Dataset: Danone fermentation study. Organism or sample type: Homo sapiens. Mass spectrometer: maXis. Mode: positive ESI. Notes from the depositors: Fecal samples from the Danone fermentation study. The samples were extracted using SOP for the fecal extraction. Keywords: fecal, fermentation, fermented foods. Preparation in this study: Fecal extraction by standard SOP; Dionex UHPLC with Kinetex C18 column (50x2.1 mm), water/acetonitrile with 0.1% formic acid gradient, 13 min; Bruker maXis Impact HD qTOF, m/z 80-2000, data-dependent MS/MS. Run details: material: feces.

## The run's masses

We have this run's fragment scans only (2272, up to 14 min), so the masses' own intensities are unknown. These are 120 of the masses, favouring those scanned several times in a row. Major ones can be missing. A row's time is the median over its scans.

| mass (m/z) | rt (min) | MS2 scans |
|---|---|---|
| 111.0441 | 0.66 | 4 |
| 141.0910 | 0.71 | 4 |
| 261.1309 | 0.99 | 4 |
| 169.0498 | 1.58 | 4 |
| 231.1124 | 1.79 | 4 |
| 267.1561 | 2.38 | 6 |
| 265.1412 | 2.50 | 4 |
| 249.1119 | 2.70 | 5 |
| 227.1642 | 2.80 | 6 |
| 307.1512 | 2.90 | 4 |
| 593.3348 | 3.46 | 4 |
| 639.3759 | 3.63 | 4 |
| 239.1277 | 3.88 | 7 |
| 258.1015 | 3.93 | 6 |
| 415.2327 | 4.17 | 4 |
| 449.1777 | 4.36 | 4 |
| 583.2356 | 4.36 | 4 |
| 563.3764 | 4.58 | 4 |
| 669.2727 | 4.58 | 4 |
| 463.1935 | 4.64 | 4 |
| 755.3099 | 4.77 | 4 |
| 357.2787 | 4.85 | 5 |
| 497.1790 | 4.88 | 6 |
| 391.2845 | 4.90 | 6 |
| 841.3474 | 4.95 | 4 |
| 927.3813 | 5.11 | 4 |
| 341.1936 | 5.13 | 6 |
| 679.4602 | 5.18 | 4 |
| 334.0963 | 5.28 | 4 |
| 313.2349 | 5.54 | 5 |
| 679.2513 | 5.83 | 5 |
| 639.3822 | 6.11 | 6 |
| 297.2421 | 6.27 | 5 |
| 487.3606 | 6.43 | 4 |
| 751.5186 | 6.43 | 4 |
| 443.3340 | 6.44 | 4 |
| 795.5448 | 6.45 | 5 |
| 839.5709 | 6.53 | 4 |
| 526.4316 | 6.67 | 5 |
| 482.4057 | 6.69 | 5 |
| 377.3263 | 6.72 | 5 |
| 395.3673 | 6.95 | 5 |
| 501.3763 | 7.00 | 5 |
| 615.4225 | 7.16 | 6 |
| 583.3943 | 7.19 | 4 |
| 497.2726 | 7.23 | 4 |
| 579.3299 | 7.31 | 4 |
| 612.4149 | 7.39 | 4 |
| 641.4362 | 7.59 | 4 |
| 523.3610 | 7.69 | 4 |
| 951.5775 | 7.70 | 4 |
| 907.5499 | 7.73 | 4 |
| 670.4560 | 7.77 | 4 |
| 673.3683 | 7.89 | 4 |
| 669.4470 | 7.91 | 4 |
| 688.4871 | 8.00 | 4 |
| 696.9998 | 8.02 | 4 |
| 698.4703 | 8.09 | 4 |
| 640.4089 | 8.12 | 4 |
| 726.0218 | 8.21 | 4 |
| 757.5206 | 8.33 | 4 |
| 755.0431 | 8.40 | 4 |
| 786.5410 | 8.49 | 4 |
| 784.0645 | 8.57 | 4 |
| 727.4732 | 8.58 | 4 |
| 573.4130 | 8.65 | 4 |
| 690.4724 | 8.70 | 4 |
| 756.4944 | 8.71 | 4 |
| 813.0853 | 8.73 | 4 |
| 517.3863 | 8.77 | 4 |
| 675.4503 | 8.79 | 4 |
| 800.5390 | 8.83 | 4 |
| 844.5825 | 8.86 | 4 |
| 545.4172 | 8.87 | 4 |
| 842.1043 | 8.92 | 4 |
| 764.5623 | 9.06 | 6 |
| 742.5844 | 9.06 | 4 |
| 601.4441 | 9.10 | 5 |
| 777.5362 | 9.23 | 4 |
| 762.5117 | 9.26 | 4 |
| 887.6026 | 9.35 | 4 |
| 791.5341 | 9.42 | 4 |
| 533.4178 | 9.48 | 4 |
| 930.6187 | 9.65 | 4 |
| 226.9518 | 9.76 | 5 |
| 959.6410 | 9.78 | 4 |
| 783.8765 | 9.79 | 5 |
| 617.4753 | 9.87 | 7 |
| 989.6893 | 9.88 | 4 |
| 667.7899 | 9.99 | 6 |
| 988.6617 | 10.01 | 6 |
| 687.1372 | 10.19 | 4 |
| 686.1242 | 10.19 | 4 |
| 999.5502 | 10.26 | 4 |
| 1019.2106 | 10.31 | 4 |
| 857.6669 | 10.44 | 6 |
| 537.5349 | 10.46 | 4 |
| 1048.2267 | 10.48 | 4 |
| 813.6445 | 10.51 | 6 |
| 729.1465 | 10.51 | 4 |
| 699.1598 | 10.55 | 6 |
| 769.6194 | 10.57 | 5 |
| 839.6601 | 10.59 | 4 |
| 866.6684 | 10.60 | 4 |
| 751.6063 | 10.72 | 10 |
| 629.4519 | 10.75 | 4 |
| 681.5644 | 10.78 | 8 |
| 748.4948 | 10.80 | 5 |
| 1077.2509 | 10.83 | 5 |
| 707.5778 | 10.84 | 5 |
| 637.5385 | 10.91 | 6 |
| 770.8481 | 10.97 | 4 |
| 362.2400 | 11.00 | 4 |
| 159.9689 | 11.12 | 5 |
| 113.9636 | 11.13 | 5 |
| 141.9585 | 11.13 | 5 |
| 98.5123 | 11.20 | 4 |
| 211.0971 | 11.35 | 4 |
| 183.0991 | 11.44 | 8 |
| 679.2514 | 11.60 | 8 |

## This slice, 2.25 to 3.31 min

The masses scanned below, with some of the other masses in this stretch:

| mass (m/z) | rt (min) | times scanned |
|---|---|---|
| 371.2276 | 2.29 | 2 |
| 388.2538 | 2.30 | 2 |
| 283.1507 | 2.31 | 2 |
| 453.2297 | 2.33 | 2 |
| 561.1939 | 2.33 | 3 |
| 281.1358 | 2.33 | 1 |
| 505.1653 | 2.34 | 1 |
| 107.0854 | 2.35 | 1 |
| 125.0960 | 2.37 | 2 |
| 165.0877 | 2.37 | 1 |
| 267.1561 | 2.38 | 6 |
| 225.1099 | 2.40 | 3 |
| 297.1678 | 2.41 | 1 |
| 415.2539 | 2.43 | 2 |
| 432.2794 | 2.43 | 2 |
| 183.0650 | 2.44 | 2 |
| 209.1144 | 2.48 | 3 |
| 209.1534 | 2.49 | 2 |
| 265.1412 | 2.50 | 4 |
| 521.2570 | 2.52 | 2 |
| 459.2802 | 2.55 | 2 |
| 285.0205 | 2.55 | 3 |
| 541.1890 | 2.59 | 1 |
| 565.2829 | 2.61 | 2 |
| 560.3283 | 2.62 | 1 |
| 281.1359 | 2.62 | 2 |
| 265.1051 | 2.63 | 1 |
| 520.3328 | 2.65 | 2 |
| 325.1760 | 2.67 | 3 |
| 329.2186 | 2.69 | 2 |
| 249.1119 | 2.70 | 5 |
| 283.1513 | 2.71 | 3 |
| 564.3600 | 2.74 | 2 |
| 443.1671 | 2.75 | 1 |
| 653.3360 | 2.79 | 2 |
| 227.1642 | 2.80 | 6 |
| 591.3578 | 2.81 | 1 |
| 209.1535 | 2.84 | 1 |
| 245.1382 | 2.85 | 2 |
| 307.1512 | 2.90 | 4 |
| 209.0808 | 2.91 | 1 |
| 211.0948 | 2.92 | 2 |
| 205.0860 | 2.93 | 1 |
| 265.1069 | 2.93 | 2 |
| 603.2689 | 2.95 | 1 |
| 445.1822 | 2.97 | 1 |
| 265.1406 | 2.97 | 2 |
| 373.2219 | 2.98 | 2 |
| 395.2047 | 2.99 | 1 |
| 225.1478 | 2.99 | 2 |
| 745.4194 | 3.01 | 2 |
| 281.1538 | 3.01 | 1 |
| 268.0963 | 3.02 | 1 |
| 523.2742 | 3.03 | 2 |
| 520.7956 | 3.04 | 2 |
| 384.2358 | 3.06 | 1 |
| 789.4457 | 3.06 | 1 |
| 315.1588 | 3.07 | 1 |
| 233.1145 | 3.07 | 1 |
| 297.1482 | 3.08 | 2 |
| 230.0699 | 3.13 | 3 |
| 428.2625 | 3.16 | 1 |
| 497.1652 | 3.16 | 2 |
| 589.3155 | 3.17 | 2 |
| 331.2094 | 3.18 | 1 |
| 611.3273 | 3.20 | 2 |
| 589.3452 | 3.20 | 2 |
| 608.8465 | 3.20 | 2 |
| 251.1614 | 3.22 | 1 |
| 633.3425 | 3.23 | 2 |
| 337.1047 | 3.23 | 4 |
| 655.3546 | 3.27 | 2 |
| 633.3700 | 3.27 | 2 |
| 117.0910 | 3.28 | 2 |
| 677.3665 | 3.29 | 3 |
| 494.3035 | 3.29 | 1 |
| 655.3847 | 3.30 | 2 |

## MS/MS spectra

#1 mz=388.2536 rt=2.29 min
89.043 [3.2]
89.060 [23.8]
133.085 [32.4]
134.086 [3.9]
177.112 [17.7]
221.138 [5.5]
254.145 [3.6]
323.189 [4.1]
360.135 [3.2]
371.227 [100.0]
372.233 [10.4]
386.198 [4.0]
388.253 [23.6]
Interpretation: [M+NH4]+ of C16H34O9, probably Octaethylene glycol, OCCOCCOCCOCCOCCOCCOCCOCCO. A better scan would help confirm this. Confidence 0.78.
Chance of each structure for C16H34O9 [M+NH4]+: 0.78 Octaethylene glycol, OCCOCCOCCOCCOCCOCCOCCOCCO; 0.22 none of these
Assigned peaks: 89.060: C4H9O2+; 133.085: C6H13O3+; 177.112: C8H17O4+; 371.227: C16H35O9+ (NH3 lost); 388.253: C16H38NO9+ (precursor)

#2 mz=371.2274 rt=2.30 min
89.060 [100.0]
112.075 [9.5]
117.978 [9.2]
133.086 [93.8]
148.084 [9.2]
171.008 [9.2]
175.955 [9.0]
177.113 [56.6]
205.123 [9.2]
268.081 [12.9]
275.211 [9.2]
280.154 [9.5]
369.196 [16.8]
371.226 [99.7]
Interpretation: Elutes with scan 1, and together they fit one molecule, C16H34O9, as [M+NH4]+ there and [M+H]+ here. So this ion is probably C16H35O9+.
Assigned peaks: 89.060: C4H9O2+; 133.086: C6H13O3+; 371.226: C16H35O9+ (precursor)

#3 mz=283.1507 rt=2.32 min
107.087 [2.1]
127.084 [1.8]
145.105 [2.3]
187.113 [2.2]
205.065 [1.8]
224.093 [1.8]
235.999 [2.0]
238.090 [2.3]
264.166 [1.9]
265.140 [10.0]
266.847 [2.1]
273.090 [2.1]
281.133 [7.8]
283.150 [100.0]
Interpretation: Precursor loses H2O to 265.140. Candidate ion formulas, none certain: C10H23N2O7+, score 0.08. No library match.

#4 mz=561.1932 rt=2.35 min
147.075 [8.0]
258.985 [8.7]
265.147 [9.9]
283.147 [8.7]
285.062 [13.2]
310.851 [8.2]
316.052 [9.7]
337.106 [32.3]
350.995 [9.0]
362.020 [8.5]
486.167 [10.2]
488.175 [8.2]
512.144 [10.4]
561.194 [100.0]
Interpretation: Ion formula probably C26H34NaO12+. A better scan would help confirm this.

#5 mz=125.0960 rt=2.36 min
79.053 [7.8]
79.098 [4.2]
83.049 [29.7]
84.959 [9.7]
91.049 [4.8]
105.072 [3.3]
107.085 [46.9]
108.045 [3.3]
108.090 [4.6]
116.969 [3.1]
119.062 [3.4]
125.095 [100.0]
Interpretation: C8H13O+; most likely C8H12O as [M+H]+. No structure assigned. A better scan would help confirm this. Confidence 0.74.
Assigned peaks: 79.053: C6H7+ (C2H6O lost); 83.049: C5H7O+ (C3H6 lost); 107.085: C8H11+ (H2O lost); 125.095: C8H13O+ (precursor)

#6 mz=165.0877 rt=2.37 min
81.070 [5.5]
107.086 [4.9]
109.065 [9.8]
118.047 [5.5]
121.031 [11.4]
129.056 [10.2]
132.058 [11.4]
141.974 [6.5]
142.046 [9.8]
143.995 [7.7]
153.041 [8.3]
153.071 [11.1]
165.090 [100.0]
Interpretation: Ion formula probably C8H14NaO2+. A better scan would help confirm this.

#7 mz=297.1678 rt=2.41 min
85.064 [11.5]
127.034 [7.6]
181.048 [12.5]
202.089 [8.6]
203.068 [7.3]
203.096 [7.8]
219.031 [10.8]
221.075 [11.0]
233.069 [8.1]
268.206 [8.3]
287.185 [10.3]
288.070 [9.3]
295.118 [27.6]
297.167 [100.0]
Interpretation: Formula: undetermined. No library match.

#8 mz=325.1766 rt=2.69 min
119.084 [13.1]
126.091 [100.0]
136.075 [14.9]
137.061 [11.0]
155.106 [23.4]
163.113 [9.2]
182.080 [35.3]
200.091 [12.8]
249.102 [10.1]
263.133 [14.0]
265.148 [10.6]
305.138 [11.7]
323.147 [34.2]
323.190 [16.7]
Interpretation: By mass alone: 126.091 C7H12NO+. Formula: undetermined. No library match.

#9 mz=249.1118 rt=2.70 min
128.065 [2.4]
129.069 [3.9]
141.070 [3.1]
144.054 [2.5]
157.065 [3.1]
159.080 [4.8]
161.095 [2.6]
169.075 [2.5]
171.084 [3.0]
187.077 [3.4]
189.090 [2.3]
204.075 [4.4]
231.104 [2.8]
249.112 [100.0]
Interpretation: The ion is C14H17O4+. A better scan would help confirm this.

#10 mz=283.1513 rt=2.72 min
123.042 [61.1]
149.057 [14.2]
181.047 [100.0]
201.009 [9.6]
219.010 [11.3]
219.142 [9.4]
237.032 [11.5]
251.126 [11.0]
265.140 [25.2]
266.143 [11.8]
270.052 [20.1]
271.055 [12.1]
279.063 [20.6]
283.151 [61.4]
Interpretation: Precursor loses H2O to 265.140, CH4O to 251.126. Formula: undetermined. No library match.

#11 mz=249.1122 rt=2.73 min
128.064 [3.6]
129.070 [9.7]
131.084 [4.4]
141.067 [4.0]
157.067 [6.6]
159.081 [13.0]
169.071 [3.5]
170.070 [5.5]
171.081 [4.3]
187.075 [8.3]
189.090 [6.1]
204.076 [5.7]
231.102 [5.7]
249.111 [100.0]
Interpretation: The ion is C14H17O4+. A better scan would help confirm this.

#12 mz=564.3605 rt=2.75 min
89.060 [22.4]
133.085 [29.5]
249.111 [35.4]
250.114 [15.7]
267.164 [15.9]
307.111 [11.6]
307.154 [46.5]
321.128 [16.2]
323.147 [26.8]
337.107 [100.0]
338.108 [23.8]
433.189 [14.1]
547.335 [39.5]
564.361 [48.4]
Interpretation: The ion is C24H54NO13+. A better scan would help confirm this.

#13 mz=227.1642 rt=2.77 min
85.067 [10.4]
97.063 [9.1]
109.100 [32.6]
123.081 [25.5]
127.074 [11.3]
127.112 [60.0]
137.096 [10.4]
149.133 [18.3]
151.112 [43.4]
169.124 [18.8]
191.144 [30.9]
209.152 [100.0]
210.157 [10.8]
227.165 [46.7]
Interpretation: C13H23O3+; most likely C13H22O3 as [M+H]+. No structure assigned. A better scan would help confirm this. Confidence 0.90.
Assigned peaks: 109.100: C8H13+ (C5H10O3 lost); 123.081: C8H11O+ (C5H12O2 lost); 127.112: C8H15O+ (C5H8O2 lost); 137.096: C9H13O+ (C4H10O2 lost); 149.133: C11H17+ (C2H6O3 lost); 151.112: C10H15O+ (C3H8O2 lost); 191.144: C13H19O+ (2 H2O lost); 227.165: C13H23O3+ (precursor)

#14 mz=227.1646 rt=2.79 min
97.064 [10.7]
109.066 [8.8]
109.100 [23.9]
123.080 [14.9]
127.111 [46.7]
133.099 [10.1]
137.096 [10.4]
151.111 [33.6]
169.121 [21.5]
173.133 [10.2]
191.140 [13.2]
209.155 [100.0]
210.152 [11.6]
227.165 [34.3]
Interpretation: C13H23O3+; most likely C13H22O3 as [M+H]+. No structure assigned.

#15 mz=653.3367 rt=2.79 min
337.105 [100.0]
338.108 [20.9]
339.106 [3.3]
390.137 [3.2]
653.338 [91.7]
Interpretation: Ion formula probably C28H54NaO15+. Another ion of the same compound would help confirm this. Confidence 0.63.

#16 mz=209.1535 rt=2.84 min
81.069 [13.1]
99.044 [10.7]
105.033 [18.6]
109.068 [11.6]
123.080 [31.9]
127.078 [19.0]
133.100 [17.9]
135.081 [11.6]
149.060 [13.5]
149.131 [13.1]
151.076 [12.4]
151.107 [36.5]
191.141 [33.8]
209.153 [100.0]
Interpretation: Appears at about the same time as scan 13, and together they fit one molecule, C13H22O3, as [M+H]+ there and [M+H-H2O]+ here. That would make the ion C13H21O2+.

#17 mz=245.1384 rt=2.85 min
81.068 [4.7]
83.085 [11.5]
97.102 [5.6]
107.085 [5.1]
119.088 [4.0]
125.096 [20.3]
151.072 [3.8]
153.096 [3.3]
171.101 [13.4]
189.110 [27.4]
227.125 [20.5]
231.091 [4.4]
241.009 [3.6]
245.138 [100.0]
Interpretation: The ion is C12H21O5+.

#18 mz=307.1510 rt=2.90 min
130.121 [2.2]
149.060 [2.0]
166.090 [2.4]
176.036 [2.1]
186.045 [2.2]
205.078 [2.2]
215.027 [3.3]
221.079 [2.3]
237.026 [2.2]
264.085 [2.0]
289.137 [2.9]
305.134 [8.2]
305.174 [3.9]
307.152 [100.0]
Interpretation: Ion formula probably C15H24NaO5+.

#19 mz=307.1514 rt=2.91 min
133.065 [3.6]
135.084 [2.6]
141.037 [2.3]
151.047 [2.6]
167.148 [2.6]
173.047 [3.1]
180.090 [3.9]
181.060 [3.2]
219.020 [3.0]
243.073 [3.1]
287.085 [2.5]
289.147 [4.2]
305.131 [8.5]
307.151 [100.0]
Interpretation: Ion formula probably C15H24NaO5+. A better scan would help confirm this.

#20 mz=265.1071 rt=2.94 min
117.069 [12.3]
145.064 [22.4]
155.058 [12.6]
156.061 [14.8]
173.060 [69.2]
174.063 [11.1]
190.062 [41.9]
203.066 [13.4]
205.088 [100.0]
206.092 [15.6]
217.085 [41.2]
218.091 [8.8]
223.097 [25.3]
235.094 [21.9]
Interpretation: The ion is C14H17O5+. A better scan would help confirm this. Confidence 0.98.
Assigned peaks: 117.069: C9H9+ (C5H8O5 lost); 145.064: C10H9O+ (C4H8O4 lost); 173.060: C11H9O2+ (C3H8O3 lost); 190.062: C11H10O3+•; 217.085: C13H13O3+ (CH4O2 lost); 223.097: C12H15O4+ (C2H2O lost)

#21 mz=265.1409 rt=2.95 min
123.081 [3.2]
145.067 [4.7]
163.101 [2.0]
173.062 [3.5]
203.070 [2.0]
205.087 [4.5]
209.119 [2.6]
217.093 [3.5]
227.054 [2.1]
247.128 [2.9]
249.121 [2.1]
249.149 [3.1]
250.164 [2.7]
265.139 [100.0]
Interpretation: Ion formula probably C13H22NaO4+. A better scan would help confirm this.

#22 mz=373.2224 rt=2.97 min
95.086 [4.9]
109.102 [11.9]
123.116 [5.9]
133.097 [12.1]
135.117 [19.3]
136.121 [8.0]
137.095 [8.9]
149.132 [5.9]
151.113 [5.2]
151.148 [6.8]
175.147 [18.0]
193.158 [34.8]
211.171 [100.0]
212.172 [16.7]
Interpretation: The ion is C19H33O7+.

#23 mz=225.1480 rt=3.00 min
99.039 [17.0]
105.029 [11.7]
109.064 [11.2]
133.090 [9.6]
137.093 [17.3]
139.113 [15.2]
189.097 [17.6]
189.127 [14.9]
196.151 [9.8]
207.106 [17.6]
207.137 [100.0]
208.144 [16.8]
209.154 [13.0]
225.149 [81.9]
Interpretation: Ion formula probably C13H21O3+.

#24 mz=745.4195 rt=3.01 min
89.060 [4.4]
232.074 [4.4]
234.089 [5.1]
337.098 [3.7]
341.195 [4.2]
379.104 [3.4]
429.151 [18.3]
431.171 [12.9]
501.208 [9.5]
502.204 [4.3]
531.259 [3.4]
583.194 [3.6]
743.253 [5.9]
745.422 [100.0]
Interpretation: Ion formula probably C32H66NaO17+. Another ion of the same compound would help confirm this.

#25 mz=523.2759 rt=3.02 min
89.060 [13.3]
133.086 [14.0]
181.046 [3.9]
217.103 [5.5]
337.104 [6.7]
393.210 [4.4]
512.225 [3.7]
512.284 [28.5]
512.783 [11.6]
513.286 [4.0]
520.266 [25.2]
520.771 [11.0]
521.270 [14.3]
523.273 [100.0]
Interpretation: By mass alone: 133.086 C6H13O3+, 89.060 C4H9O2+. Commonly read as 133.086 (polyethylene glycol unit), 89.060 (polyethylene glycol unit), though other structures fit. Formula: undetermined. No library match.

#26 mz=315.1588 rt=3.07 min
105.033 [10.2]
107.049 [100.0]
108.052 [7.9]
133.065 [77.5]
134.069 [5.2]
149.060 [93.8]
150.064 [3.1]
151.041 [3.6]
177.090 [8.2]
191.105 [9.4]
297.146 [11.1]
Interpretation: Likely Platyphyllonol, O=C(CCc1ccc(O)cc1)CC(O)CCc1ccc(O)cc1 or a close isomer (C19H22O4, [M+H]+). Confidence 0.84. Class: Diarylheptanoids.
Chance of each structure for C19H22O4 [M+H]+: 0.36 Platyphyllonol, O=C(CCc1ccc(O)cc1)CC(O)CCc1ccc(O)cc1; 0.64 none of these
Assigned peaks: 105.033: C7H5O+; 107.049: C7H7O+; 133.065: C9H9O+ (C10H14O3 lost); 149.060: C9H9O2+ (C10H14O2 lost); 177.090: C11H13O2+ (C8H10O2 lost)

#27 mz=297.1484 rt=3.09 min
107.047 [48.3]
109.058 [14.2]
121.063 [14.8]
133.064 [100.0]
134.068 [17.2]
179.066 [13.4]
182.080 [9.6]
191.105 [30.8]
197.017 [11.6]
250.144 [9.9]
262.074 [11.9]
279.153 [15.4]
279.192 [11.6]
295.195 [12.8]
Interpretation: Elutes with scan 26, and the two masses fit one molecule, C19H22O4, as [M+H]+ there and [M+H-H2O]+ here. The ion is then C19H21O3+.

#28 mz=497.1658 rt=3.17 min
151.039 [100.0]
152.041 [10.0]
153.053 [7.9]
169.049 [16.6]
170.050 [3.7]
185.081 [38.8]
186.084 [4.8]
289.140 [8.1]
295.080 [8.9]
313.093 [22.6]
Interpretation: [M+H]+ of C23H28O12; a weak lead is COc1cc(C(=O)OCC2OC(Oc3cc(OC)c(OC)c(OC)c3)C(O)C(O)C2O)ccc1O or something close to it. Confidence 0.51.
Assigned peaks: 151.039: C8H7O3+; 169.049: C8H9O4+; 185.081: C9H13O4+; 295.080: C14H15O7+; 313.093: C14H17O8+ (C9H12O4 lost)

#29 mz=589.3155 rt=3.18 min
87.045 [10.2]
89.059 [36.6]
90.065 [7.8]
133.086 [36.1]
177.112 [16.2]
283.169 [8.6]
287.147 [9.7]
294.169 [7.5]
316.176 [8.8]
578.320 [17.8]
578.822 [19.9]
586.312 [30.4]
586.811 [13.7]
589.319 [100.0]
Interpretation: By mass alone: 133.086 C6H13O3+, 89.059 C4H9O2+, 87.045 C4H7O2+. Commonly read as 133.086 (polyethylene glycol unit), 89.059 (polyethylene glycol unit), though other structures fit. Formula: undetermined. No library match.

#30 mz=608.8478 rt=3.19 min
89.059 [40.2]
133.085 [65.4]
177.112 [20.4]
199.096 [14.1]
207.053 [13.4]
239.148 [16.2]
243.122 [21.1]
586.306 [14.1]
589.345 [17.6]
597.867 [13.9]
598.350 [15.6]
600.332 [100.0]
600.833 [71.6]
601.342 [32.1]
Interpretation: By mass alone: 89.059 C4H9O2+. Commonly read as 89.059 (polyethylene glycol unit), though other structures fit. Formula: undetermined. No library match.

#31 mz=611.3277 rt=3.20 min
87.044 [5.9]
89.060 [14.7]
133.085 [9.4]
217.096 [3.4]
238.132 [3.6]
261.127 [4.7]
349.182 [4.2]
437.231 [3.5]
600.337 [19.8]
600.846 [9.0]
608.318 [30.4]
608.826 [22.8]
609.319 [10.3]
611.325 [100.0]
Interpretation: Ion formula probably C26H52NaO14+. Another ion of the same compound would help confirm this.

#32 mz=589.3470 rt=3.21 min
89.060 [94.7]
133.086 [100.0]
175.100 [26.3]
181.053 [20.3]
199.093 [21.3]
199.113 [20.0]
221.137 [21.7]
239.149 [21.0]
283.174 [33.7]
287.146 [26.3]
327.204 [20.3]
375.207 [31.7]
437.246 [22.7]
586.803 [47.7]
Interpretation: By mass alone: 133.086 C6H13O3+, 89.060 C4H9O2+. Commonly read as 133.086 (polyethylene glycol unit), 89.060 (polyethylene glycol unit), though other structures fit. Formula: undetermined. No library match.

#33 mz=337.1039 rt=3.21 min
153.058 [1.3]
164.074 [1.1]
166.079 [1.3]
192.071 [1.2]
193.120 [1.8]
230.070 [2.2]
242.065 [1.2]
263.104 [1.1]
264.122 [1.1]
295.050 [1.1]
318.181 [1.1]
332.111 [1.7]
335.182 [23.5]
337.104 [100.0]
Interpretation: Ion formula probably C18H18NaO5+. A better scan would help confirm this.

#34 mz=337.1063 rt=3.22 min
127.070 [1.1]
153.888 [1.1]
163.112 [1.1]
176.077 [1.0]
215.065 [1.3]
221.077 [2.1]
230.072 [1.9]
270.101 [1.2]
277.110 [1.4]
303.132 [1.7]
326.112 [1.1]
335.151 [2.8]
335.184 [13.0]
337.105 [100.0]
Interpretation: Ion formula probably C18H18NaO5+. A better scan would help confirm this.

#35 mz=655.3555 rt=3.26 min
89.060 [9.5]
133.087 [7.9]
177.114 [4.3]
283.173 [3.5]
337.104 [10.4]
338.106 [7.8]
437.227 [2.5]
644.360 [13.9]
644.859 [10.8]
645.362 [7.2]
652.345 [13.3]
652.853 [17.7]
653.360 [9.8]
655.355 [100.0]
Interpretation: By mass alone: 133.087 C6H13O3+, 89.060 C4H9O2+. Commonly read as 133.087 (polyethylene glycol unit), 89.060 (polyethylene glycol unit), though other structures fit. Formula: undetermined. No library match.

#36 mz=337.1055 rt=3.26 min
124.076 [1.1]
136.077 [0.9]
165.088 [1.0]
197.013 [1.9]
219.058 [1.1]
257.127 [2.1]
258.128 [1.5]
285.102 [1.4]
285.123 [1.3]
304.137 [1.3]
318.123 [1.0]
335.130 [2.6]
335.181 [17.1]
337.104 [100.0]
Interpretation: Ion formula probably C18H18NaO5+. A better scan would help confirm this.

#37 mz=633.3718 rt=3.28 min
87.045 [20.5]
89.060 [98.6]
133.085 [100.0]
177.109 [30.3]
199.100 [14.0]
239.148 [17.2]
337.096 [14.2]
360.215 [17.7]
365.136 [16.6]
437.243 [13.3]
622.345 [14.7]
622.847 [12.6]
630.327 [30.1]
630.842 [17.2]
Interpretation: Ion formula probably C28H57O15+. A better scan would help confirm this.

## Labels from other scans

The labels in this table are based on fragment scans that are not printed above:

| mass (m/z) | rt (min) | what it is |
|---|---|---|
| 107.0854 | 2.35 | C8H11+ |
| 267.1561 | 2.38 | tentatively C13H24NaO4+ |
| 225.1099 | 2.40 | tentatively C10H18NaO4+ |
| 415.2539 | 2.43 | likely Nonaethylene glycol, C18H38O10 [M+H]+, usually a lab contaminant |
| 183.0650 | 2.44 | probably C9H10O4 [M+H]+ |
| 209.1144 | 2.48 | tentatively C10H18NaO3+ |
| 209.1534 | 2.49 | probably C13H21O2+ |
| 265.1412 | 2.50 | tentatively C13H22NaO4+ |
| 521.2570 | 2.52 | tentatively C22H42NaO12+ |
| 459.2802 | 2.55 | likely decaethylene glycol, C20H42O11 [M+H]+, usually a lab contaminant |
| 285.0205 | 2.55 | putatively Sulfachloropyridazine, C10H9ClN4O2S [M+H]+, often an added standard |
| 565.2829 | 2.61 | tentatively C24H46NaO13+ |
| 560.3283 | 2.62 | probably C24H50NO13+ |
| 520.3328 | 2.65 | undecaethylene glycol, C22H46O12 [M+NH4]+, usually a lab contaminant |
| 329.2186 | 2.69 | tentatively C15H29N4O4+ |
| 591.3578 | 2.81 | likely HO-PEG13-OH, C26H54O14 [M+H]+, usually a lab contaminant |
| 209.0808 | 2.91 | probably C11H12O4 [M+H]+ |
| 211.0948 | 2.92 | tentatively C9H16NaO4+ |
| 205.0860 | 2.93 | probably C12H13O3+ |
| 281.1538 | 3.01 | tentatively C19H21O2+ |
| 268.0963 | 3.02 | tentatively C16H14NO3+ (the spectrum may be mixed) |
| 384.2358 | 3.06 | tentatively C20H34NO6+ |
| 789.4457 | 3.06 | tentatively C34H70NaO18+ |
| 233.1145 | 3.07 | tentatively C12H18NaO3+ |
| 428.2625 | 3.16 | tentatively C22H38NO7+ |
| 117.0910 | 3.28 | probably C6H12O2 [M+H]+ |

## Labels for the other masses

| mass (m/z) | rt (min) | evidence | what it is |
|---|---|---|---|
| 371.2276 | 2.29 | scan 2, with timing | probably [M+H]+ of the molecule that gives 388.2538 (likely Octaethylene glycol), usually a lab contaminant |
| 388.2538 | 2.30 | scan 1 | likely Octaethylene glycol, C16H34O9 [M+NH4]+, usually a lab contaminant |
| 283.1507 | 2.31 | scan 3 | unknown |
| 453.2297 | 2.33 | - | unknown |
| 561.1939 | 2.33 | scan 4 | tentatively C26H34NaO12+ |
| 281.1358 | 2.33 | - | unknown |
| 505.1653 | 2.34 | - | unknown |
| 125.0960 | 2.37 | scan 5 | probably C8H12O [M+H]+ |
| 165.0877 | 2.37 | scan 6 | tentatively C8H14NaO2+ |
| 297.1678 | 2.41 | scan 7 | unknown |
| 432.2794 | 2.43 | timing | probably [M+NH4]+ of the molecule that gives 415.2539 (likely Nonaethylene glycol), usually a lab contaminant |
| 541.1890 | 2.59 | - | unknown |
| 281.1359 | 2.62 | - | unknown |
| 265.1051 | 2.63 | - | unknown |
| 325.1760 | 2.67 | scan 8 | unknown |
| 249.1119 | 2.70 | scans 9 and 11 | probably C14H17O4+ |
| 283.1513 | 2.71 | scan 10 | unknown |
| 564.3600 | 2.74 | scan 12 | probably C24H54NO13+ |
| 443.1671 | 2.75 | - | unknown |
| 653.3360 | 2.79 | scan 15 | tentatively C28H54NaO15+ |
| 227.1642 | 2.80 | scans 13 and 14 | probably C13H22O3 [M+H]+ |
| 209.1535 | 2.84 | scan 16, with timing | probably [M+H-H2O]+ of the molecule that gives 227.1642 (C13H22O3) |
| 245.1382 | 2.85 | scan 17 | probably C12H21O5+ |
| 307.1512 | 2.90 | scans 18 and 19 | tentatively C15H24NaO5+ |
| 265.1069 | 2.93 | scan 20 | probably C14H17O5+ |
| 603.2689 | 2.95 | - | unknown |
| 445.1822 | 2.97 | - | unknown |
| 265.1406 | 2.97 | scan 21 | tentatively C13H22NaO4+ |
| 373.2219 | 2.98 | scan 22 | probably C19H33O7+ |
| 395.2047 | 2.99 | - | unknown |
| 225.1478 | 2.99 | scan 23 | tentatively C13H21O3+ |
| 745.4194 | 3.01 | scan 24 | tentatively C32H66NaO17+ |
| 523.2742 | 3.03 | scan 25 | unknown |
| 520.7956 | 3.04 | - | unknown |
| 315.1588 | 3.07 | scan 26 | likely Platyphyllonol or an isomer, C19H22O4 [M+H]+ |
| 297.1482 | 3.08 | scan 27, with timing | probably [M+H-H2O]+ of the molecule that gives 315.1588 (likely Platyphyllonol or an isomer) |
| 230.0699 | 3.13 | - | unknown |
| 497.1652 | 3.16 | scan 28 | tentatively COc1cc(C(=O)OCC2OC(Oc3cc(OC)c(OC)c(OC)c3)C(O)C(O)C2O)ccc1O or an isomer, C23H28O12 [M+H]+ |
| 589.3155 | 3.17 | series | likely a PEG-type polymer or detergent, one of a series 44.026 Da apart in neutral mass |
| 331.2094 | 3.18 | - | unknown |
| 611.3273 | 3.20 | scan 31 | tentatively C26H52NaO14+, in a PEG-type series, so probably a contaminant |
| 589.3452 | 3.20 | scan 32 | unknown |
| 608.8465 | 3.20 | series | likely a PEG-type polymer or detergent, one of a series 44.026 Da apart in neutral mass |
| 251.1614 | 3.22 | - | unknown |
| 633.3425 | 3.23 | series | likely a PEG-type polymer or detergent, one of a series 44.026 Da apart in neutral mass |
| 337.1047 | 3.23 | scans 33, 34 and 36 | tentatively C18H18NaO5+ |
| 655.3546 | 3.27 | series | likely a PEG-type polymer or detergent, one of a series 44.026 Da apart in neutral mass |
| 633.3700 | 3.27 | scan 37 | tentatively C28H57O15+ |
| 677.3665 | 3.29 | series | likely a PEG-type polymer or detergent, one of a series 44.026 Da apart in neutral mass |
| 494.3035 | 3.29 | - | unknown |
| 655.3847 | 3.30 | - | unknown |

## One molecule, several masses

- At 2.30 min, 2 masses probably come from one molecule, likely Octaethylene glycol (C16H34O9), usually a lab contaminant: 388.2538 [M+NH4]+ and 371.2276 [M+H]+.
- At 2.43 min, 2 masses probably come from one molecule, likely Nonaethylene glycol (C18H38O10), usually a lab contaminant: 415.2539 [M+H]+ and 432.2794 [M+NH4]+.
- At 2.80 min, 2 masses probably come from one molecule, C13H22O3: 227.1642 [M+H]+ and 209.1535 [M+H-H2O]+.
- At 3.07 min, 2 masses probably come from one molecule, likely Platyphyllonol or an isomer (C19H22O4): 315.1588 [M+H]+ and 297.1482 [M+H-H2O]+.